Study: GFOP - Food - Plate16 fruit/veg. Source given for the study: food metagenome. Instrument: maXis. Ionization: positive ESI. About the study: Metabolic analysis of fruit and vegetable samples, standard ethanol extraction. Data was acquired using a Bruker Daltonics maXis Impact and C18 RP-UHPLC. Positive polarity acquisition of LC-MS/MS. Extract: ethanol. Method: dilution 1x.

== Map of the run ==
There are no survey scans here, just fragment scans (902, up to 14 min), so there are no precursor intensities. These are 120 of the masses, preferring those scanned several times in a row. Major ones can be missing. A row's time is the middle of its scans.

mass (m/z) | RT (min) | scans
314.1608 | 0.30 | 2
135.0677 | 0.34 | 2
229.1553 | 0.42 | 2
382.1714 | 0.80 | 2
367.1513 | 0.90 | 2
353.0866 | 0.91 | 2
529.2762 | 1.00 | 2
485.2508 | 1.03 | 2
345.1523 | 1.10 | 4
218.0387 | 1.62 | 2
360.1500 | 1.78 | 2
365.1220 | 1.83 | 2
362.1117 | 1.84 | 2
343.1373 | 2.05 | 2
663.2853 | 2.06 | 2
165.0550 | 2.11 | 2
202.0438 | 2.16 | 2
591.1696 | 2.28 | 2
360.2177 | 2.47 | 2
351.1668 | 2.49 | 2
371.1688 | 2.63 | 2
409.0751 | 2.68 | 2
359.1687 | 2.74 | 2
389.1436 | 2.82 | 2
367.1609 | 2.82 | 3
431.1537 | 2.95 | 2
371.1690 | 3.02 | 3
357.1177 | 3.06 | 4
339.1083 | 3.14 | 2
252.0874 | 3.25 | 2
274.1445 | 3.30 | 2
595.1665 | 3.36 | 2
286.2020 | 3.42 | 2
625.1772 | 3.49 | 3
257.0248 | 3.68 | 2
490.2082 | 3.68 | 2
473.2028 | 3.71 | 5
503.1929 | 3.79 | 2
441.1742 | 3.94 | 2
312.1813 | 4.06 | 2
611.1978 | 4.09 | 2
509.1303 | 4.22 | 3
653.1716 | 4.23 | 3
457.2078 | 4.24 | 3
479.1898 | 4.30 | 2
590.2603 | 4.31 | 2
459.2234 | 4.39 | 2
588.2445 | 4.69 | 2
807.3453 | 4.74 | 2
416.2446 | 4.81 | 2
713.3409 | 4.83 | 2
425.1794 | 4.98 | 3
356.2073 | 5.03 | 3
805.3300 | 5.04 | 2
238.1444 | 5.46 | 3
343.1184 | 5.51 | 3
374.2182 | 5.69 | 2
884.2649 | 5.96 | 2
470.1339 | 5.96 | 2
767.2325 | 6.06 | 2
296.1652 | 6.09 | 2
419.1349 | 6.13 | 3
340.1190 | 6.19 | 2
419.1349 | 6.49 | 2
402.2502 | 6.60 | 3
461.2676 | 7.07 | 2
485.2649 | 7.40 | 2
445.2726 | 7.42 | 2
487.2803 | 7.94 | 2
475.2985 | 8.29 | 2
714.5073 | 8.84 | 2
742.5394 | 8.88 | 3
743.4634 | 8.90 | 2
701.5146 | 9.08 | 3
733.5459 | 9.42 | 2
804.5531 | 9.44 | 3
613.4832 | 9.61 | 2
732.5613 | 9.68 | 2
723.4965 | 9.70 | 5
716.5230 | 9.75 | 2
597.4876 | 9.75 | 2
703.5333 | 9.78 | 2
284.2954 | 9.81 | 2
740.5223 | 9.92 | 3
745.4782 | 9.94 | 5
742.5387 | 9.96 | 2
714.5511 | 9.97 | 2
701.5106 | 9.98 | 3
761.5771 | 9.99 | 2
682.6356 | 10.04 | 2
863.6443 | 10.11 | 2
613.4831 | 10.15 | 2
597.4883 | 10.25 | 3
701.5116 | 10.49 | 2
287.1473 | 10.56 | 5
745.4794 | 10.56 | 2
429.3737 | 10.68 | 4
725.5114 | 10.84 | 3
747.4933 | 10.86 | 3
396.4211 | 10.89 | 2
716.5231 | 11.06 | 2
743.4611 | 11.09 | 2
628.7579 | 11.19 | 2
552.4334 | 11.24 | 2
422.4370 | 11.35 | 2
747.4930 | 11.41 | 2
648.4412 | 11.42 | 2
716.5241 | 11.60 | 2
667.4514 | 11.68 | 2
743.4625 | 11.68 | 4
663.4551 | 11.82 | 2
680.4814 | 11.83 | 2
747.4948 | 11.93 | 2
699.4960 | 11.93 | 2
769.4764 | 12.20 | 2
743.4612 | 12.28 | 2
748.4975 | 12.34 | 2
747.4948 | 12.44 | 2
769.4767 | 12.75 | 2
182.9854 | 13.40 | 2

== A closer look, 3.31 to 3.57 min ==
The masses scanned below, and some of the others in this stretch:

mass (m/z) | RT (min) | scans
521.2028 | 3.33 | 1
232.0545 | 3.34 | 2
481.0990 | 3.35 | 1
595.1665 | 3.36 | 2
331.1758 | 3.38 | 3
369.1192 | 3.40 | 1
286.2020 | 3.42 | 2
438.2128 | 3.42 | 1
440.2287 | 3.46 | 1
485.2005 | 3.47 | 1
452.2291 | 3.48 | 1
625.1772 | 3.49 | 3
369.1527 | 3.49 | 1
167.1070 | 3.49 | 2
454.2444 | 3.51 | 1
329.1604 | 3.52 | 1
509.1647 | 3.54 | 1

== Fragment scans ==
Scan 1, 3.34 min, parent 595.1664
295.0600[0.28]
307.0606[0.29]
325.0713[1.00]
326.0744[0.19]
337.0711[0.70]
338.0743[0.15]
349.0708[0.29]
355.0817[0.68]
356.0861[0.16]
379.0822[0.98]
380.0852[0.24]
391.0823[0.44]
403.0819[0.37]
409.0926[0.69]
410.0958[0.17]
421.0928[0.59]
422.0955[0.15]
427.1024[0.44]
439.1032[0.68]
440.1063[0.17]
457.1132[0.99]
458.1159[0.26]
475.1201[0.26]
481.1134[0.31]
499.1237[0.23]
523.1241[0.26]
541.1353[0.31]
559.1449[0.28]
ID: Vicenin 2, C27H30O15, [M+H]+, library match (level 2). SMILES O=c1cc(-c2ccc(O)cc2)oc2c(C3OC(CO)C(O)C(O)C3O)c(O)c(C3OC(CO)C(O)C(O)C3O)c(O)c12 Alternative with the same formula: 5,7-dihydroxy-3-(4-hydroxyphenyl)-6,8-bis[3,4,5-trihydroxy-6-(hydroxymethyl)oxan-2-yl]chromen-4-one (O=c1c(-c2ccc(O)cc2)coc2c(C3OC(CO)C(O)C(O)C3O)c(O)c(C3OC(CO)C(O)C(O)C3O)c(O)c12).
Annotated peaks:
295.0600: C17H11O5+
307.0606: C18H11O5+
325.0713: C18H13O6+
337.0711: C19H13O6+
355.0817: C19H15O7+
427.1024: C22H19O9+
457.1132: C23H21O10+
481.1134: C25H21O10+
499.1237: C25H23O11+
523.1241: C27H23O11+
541.1353: C27H25O12+ (3 H2O lost)
559.1449: C27H27O13+ (2 H2O lost)

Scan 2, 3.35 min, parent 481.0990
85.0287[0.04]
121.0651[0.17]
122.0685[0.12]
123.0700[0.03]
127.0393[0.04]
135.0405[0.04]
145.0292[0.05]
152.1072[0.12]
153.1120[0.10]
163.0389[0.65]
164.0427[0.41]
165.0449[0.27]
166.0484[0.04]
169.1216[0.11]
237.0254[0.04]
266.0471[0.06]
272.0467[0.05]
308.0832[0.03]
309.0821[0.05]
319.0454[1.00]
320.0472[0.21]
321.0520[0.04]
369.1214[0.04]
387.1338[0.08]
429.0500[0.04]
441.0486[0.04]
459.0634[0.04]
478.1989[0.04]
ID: [M+H]+ of C21H20O13; a weak lead is Quercetagitrin, O=c1c(O)c(-c2ccc(O)c(O)c2)oc2cc(OC3OC(CO)C(O)C(O)C3O)c(O)c(O)c12 or something close to it.
Annotated peaks:
121.0651: C8H9O+
145.0292: C9H5O2+
163.0389: C9H7O3+
319.0454: C15H11O8+

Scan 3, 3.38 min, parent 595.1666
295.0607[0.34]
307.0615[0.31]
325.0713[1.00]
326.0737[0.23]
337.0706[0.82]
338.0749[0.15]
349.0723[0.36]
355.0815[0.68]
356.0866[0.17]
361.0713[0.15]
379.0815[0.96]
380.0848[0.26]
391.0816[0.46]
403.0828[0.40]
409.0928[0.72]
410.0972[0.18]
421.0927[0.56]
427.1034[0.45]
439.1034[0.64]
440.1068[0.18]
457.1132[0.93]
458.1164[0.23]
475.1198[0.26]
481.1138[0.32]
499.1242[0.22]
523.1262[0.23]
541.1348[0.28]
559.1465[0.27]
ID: [M+H]+ of Vicenin 2 (C27H30O15); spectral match. O=c1cc(-c2ccc(O)cc2)oc2c(C3OC(CO)C(O)C(O)C3O)c(O)c(C3OC(CO)C(O)C(O)C3O)c(O)c12 The isomer 5,7-dihydroxy-3-(4-hydroxyphenyl)-6,8-bis[3,4,5-trihydroxy-6-(hydroxymethyl)oxan-2-yl]chromen-4-one (O=c1c(-c2ccc(O)cc2)coc2c(C3OC(CO)C(O)C(O)C3O)c(O)c(C3OC(CO)C(O)C(O)C3O)c(O)c12) fits about as well.
Annotated peaks:
295.0607: C17H11O5+
325.0713: C18H13O6+
337.0706: C19H13O6+
355.0815: C19H15O7+
427.1034: C22H19O9+
457.1132: C23H21O10+
481.1138: C25H21O10+
499.1242: C25H23O11+
541.1348: C27H25O12+ (3 H2O lost)
559.1465: C27H27O13+ (2 H2O lost)

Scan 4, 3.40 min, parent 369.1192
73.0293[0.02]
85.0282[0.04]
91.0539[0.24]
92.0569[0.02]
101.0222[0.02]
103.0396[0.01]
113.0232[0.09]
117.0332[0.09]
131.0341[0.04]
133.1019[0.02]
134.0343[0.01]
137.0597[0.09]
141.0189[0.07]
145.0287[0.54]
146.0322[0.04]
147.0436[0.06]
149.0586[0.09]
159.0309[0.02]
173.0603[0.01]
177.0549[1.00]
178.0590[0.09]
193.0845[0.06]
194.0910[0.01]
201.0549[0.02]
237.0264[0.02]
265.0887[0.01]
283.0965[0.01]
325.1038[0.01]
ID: Ion C17H21O9+, likely [M+H]+ of C17H20O9; structure open.
Annotated peaks:
85.0282: C4H5O2+
91.0539: C7H7+
113.0232: C5H5O3+
117.0332: C8H5O+
137.0597: C8H9O2+
141.0189: C6H5O4+
145.0287: C9H5O2+
147.0436: C9H7O2+
149.0586: C9H9O2+
177.0549: C10H9O3+
Possible structures for C17H20O9 [M+H]+ (probability):
3-O-Feruloylquinic acid, COc1cc(C=CC(=O)OC2CC(O)(C(=O)O)CC(O)C2O)ccc1O, p=0.05
4-Feruloylquinic acid, COc1cc(C=CC(=O)OC2C(O)CC(O)(C(=O)O)CC2O)ccc1O, p=0.05
something else, p=0.90

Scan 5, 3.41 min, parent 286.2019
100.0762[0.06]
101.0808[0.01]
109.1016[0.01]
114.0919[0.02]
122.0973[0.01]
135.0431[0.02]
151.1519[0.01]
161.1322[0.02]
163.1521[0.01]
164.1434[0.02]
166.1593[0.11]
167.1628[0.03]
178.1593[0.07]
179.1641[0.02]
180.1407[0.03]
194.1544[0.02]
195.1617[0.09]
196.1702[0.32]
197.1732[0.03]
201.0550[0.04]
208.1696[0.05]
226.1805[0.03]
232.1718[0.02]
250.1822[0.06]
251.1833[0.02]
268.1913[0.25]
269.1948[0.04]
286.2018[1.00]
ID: The ion is C15H28NO4+.
Annotated peaks:
100.0762: C5H10NO+
109.1016: C8H13+
114.0919: C6H12NO+
122.0973: C8H12N+
135.0431: C8H7O2+
161.1322: C12H17+
164.1434: C11H18N+
166.1593: C11H20N+
178.1593: C12H20N+
194.1544: C12H20NO+ (C3H8O3 lost)
196.1702: C12H22NO+ (C3H6O3 lost)
208.1696: C13H22NO+ (C2H6O3 lost)
226.1805: C13H24NO2+ (C2H4O2 lost)
268.1913: C15H26NO3+ (H2O lost)
286.2018: C15H28NO4+ (precursor)

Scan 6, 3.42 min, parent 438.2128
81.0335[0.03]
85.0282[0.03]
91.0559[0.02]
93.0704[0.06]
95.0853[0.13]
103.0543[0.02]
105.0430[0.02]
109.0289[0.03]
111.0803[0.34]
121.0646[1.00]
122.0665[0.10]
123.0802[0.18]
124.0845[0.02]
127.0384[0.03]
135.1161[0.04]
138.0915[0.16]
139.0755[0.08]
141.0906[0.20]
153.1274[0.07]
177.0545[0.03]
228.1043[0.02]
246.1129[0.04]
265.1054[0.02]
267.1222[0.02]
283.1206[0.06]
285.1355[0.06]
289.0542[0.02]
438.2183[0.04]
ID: Tentative composition C22H32NO8+.
Annotated peaks:
93.0704: C7H9+
95.0853: C7H11+
111.0803: C7H11O+
121.0646: C8H9O+
123.0802: C8H11O+
138.0915: C8H12NO+
139.0755: C8H11O2+
141.0906: C8H13O2+
153.1274: C10H17O+

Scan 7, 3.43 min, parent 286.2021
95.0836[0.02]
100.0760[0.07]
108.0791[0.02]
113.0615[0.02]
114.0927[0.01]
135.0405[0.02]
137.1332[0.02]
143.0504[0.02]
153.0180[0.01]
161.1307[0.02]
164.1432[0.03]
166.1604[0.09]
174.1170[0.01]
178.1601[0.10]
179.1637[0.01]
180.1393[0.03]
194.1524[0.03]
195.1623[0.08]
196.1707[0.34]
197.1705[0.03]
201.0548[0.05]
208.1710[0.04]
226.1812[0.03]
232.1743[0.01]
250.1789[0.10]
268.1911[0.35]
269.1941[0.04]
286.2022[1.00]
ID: The ion is C15H28NO4+. A better scan would help confirm this.

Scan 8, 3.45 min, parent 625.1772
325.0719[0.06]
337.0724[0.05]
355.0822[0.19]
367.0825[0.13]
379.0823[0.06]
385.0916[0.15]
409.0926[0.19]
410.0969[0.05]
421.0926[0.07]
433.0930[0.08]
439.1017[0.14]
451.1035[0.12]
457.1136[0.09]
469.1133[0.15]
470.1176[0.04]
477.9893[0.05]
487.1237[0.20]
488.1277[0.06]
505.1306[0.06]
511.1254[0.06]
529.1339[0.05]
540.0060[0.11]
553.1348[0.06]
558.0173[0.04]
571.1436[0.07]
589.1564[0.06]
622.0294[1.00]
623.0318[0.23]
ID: The ion is C28H33O16+. Much of the strong signal is not assigned to this ion.

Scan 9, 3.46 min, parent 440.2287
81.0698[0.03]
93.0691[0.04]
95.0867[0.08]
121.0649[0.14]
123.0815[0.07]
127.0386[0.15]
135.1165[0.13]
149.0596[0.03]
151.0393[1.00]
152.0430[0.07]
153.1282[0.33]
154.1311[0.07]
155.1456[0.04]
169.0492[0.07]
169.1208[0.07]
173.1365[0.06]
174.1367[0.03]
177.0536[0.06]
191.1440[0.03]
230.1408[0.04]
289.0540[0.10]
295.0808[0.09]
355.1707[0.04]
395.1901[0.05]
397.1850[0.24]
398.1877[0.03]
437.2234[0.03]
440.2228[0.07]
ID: Tentative composition C22H34NO8+.
Annotated peaks:
93.0691: C7H9+
121.0649: C8H9O+
127.0386: C6H7O3+
135.1165: C10H15+
151.0393: C8H7O3+
153.1282: C10H17O+
169.0492: C8H9O4+
177.0536: C10H9O3+
295.0808: C14H15O7+
397.1850: C20H29O8+ (C2H5N lost)
440.2228: C22H34NO8+ (precursor)

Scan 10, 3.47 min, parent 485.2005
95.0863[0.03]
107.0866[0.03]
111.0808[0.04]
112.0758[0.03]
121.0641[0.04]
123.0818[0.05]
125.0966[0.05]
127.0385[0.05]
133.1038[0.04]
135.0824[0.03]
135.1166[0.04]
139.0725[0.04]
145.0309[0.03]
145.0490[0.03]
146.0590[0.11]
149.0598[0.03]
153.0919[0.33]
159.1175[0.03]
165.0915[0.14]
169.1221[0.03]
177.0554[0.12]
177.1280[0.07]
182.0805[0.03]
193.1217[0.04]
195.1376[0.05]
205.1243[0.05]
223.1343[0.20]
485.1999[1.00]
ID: Low-mass fragments fit 169.1221 C10H17O2+, 165.0915 C10H13O2+, 135.1166 C10H15+, 125.0966 C8H13O+, 112.0758 C6H10NO+, 111.0808 C7H11O+.

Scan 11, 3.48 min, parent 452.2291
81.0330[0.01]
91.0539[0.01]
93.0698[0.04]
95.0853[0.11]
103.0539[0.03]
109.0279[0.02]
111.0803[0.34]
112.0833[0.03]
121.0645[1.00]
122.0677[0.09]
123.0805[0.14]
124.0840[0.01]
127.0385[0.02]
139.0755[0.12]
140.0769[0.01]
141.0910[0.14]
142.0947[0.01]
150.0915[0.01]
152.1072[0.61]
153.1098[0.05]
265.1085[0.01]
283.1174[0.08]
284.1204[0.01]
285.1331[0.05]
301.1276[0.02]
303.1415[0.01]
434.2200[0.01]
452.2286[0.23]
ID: Level 4: C23H34NO8+.
Annotated peaks:
93.0698: C7H9+
95.0853: C7H11+
111.0803: C7H11O+
121.0645: C8H9O+
123.0805: C8H11O+
139.0755: C8H11O2+
141.0910: C8H13O2+
152.1072: C9H14NO+
283.1174: C14H19O6+
285.1331: C14H21O6+
452.2286: C23H34NO8+ (precursor)

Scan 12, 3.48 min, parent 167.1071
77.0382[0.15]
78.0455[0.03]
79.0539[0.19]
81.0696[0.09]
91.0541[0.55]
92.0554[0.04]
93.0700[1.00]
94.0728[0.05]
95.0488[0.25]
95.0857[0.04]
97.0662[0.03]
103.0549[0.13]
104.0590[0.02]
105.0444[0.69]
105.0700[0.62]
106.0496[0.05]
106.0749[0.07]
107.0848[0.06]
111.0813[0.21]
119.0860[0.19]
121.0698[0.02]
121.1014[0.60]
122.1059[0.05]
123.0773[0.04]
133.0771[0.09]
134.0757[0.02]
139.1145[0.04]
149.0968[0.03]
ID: The ion is C10H15O2+.
Annotated peaks:
77.0382: C6H5+ (C4H10O2 lost)
79.0539: C6H7+ (C4H8O2 lost)
81.0696: C6H9+ (C4H6O2 lost)
91.0541: C7H7+ (C3H8O2 lost)
93.0700: C7H9+ (C3H6O2 lost)
95.0488: C6H7O+ (C4H8O lost)
95.0857: C7H11+ (C3H4O2 lost)
103.0549: C8H7+
105.0700: C8H9+ (C2H6O2 lost)
107.0848: C8H11+ (C2H4O2 lost)
111.0813: C7H11O+ (C3H4O lost)
119.0860: C9H11+ (CH4O2 lost)
121.1014: C9H13+ (CH2O2 lost)

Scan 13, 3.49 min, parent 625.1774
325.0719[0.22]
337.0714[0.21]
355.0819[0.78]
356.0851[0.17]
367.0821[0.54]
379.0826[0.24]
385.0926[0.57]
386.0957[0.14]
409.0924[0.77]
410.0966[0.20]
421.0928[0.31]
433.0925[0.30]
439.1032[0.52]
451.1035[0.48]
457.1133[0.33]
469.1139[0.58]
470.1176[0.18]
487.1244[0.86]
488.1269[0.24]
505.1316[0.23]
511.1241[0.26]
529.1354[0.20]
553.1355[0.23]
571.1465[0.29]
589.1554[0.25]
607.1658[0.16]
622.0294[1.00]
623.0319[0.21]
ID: The ion is C28H33O16+.

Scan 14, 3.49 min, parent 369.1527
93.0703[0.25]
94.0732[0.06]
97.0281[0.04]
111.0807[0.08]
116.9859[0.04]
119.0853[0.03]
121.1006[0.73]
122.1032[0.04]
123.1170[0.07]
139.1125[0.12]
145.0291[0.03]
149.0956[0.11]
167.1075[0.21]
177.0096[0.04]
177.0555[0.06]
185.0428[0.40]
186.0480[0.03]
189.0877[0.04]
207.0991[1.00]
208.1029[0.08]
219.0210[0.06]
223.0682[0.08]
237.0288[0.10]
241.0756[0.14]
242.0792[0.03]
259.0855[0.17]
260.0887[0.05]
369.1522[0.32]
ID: Ion C16H26NaO8+, likely [M+Na]+ of C16H26O8; structure open.
Annotated peaks:
93.0703: C7H9+
111.0807: C7H11O+
121.1006: C9H13+
123.1170: C9H15+
139.1125: C9H15O+
149.0956: C10H13O+
167.1075: C10H15O2+
177.0555: C10H9O3+
185.0428: C6H10NaO5+
207.0991: C10H16NaO3+
369.1522: C16H26NaO8+ (precursor)

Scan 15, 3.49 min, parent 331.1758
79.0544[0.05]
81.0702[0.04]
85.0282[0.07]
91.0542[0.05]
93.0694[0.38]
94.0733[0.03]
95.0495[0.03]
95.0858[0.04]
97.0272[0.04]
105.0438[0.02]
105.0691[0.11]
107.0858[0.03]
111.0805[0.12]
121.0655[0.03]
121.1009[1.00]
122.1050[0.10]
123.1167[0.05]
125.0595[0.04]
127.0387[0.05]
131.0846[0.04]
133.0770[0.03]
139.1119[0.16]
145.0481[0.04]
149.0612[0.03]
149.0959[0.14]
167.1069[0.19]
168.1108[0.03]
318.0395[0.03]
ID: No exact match. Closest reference: [(2S,3R,4S,5S,6R)-3,4,5-trihydroxy-6-(hydroxymethyl)oxan-2-yl] (2E,6E)-8-hydroxy-2,6-dimethylocta-2,6-dienoate, CC(=CCO)CCC=C(C)C(=O)OC1OC(CO)C(O)C(O)C1O ([M+H]+ 347.1700), shifted by -15.9949 (-O). Ion C16H27O7+, neutral C16H26O7. Suggests one oxygen fewer (a deoxy form). The formula is firmer than the structure.
Annotated peaks:
79.0544: C6H7+
81.0702: C6H9+
85.0282: C4H5O2+
91.0542: C7H7+
93.0694: C7H9+
95.0495: C6H7O+
95.0858: C7H11+
105.0691: C8H9+
107.0858: C8H11+
111.0805: C7H11O+
121.1009: C9H13+
123.1167: C9H15+
125.0595: C7H9O2+
131.0846: C10H11+
139.1119: C9H15O+
149.0959: C10H13O+
167.1069: C10H15O2+

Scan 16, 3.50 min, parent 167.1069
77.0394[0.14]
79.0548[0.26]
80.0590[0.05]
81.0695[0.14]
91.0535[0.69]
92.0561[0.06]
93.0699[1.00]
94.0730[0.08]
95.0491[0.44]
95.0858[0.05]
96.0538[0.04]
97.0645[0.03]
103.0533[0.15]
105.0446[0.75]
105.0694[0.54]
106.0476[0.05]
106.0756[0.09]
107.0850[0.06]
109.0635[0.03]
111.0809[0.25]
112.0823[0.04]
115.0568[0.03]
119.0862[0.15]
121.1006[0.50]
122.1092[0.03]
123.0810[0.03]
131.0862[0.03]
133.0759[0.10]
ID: Ion C10H15O2+, likely [M+H]+ of C10H14O2; structure open.
Annotated peaks:
77.0394: C6H5+ (C4H10O2 lost)
79.0548: C6H7+ (C4H8O2 lost)
81.0695: C6H9+ (C4H6O2 lost)
91.0535: C7H7+ (C3H8O2 lost)
93.0699: C7H9+ (C3H6O2 lost)
95.0491: C6H7O+ (C4H8O lost)
95.0858: C7H11+ (C3H4O2 lost)
103.0533: C8H7+
105.0694: C8H9+ (C2H6O2 lost)
107.0850: C8H11+ (C2H4O2 lost)
111.0809: C7H11O+ (C3H4O lost)
119.0862: C9H11+ (CH4O2 lost)
121.1006: C9H13+ (CH2O2 lost)
Possible structures for C10H14O2 [M+H]+ (probability):
Mintlactone, CC1=C2CCC(C)CC2OC1=O, p=0.09
Rotundifolone, CC(C)=C1CCC2(C)OC2C1=O, p=0.05
something else, p=0.86

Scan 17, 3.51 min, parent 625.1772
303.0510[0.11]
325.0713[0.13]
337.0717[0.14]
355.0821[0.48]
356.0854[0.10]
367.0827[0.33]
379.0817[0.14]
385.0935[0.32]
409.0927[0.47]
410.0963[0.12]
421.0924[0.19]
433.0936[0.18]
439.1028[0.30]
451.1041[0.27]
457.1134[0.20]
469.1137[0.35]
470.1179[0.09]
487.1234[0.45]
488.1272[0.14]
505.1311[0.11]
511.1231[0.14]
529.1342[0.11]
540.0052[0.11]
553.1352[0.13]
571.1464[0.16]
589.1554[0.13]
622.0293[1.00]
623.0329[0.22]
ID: The ion is C28H33O16+.

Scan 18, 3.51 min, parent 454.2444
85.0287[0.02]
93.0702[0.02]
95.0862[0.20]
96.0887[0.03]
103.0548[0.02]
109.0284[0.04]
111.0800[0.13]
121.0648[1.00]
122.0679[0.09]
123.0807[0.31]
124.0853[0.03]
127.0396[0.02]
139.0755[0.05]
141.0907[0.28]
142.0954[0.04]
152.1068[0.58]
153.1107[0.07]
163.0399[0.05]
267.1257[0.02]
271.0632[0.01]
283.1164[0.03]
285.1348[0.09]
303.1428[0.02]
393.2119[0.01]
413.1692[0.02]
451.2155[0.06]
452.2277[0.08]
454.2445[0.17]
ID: Low-mass fragments fit 152.1068 C9H14NO+, 141.0907 C8H13O2+, 139.0755 C8H11O2+, 123.0807 C8H11O+, 121.0648 C8H9O+.

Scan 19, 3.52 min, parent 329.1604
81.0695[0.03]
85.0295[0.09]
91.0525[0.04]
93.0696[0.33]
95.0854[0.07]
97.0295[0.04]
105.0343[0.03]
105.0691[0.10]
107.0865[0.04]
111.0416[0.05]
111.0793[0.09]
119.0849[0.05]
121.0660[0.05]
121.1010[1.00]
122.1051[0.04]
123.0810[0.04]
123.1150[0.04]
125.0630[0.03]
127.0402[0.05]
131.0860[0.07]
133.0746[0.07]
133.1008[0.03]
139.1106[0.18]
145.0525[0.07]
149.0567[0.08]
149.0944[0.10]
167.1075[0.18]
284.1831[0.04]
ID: Comes out with scan 14, and together they fit one molecule, C16H26O8, as [M+Na]+ there and [M+H-H2O]+ here. The ion is then C16H25O7+.
Annotated peaks:
93.0696: C7H9+
95.0854: C7H11+
105.0691: C8H9+
107.0865: C8H11+
119.0849: C9H11+
121.1010: C9H13+
131.0860: C10H11+
167.1075: C10H15O2+
Possible structures for C16H24O7 [M+H]+ (probability):
Rhododendrin, CC(CCc1ccc(O)cc1)OC1OC(CO)C(O)C(O)C1O, p=0.20
CC(O)CCc1ccc(OC2OC(CO)C(O)C(O)C2O)cc1, p=0.05
something else, p=0.75

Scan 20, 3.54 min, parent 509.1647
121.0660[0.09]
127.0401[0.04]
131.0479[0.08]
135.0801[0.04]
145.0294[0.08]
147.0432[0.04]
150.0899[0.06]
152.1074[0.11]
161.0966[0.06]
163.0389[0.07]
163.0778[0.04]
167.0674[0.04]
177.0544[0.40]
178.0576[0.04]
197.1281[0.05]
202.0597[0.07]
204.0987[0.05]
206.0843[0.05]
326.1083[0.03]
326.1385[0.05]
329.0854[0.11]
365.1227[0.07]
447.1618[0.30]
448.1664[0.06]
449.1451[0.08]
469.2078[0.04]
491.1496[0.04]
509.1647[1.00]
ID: Ion C22H30NaO12+, likely [M+Na]+ of C22H30O12; structure open. This ion alone may not settle the call.
Annotated peaks:
135.0801: C9H11O+
147.0432: C9H7O2+
161.0966: C11H13O+
163.0389: C9H7O3+
167.0674: C7H12NaO3+
177.0544: C10H9O3+
202.0597: C10H11NaO3+•
365.1227: C18H21O8+
447.1618: C21H28NaO9+ (CH2O3 lost)
449.1451: C22H25O10+
509.1647: C22H30NaO12+ (precursor)

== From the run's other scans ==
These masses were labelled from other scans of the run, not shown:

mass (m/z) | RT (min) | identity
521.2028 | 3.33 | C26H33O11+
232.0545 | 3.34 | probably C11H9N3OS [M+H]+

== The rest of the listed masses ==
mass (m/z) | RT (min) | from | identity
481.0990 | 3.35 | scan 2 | tentatively Quercetagitrin or an isomer, C21H20O13 [M+H]+
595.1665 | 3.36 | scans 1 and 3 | putatively Vicenin 2 or an isomer, C27H30O15 [M+H]+
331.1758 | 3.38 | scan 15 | probably C16H26O7 [M+H]+
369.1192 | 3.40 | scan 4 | probably C17H20O9 [M+H]+
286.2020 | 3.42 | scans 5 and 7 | C15H28NO4+
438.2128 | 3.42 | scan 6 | tentatively C22H32NO8+
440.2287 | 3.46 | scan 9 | tentatively C22H34NO8+
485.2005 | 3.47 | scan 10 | not assigned
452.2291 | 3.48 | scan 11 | C23H34NO8+
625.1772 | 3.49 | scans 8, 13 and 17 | probably C28H33O16+ (the spectrum may be mixed)
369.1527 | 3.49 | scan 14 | probably C16H26O8 [M+Na]+
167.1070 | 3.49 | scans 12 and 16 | probably C10H14O2 [M+H]+
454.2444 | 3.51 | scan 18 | not assigned
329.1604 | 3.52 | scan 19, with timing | probably [M+H-H2O]+ of the molecule that gives 369.1527 (C16H26O8)
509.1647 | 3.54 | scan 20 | probably C22H30O12 [M+Na]+

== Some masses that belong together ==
- At 3.49 min, 2 masses probably come from one molecule, C16H26O8: 369.1527 [M+Na]+ and 329.1604 [M+H-H2O]+.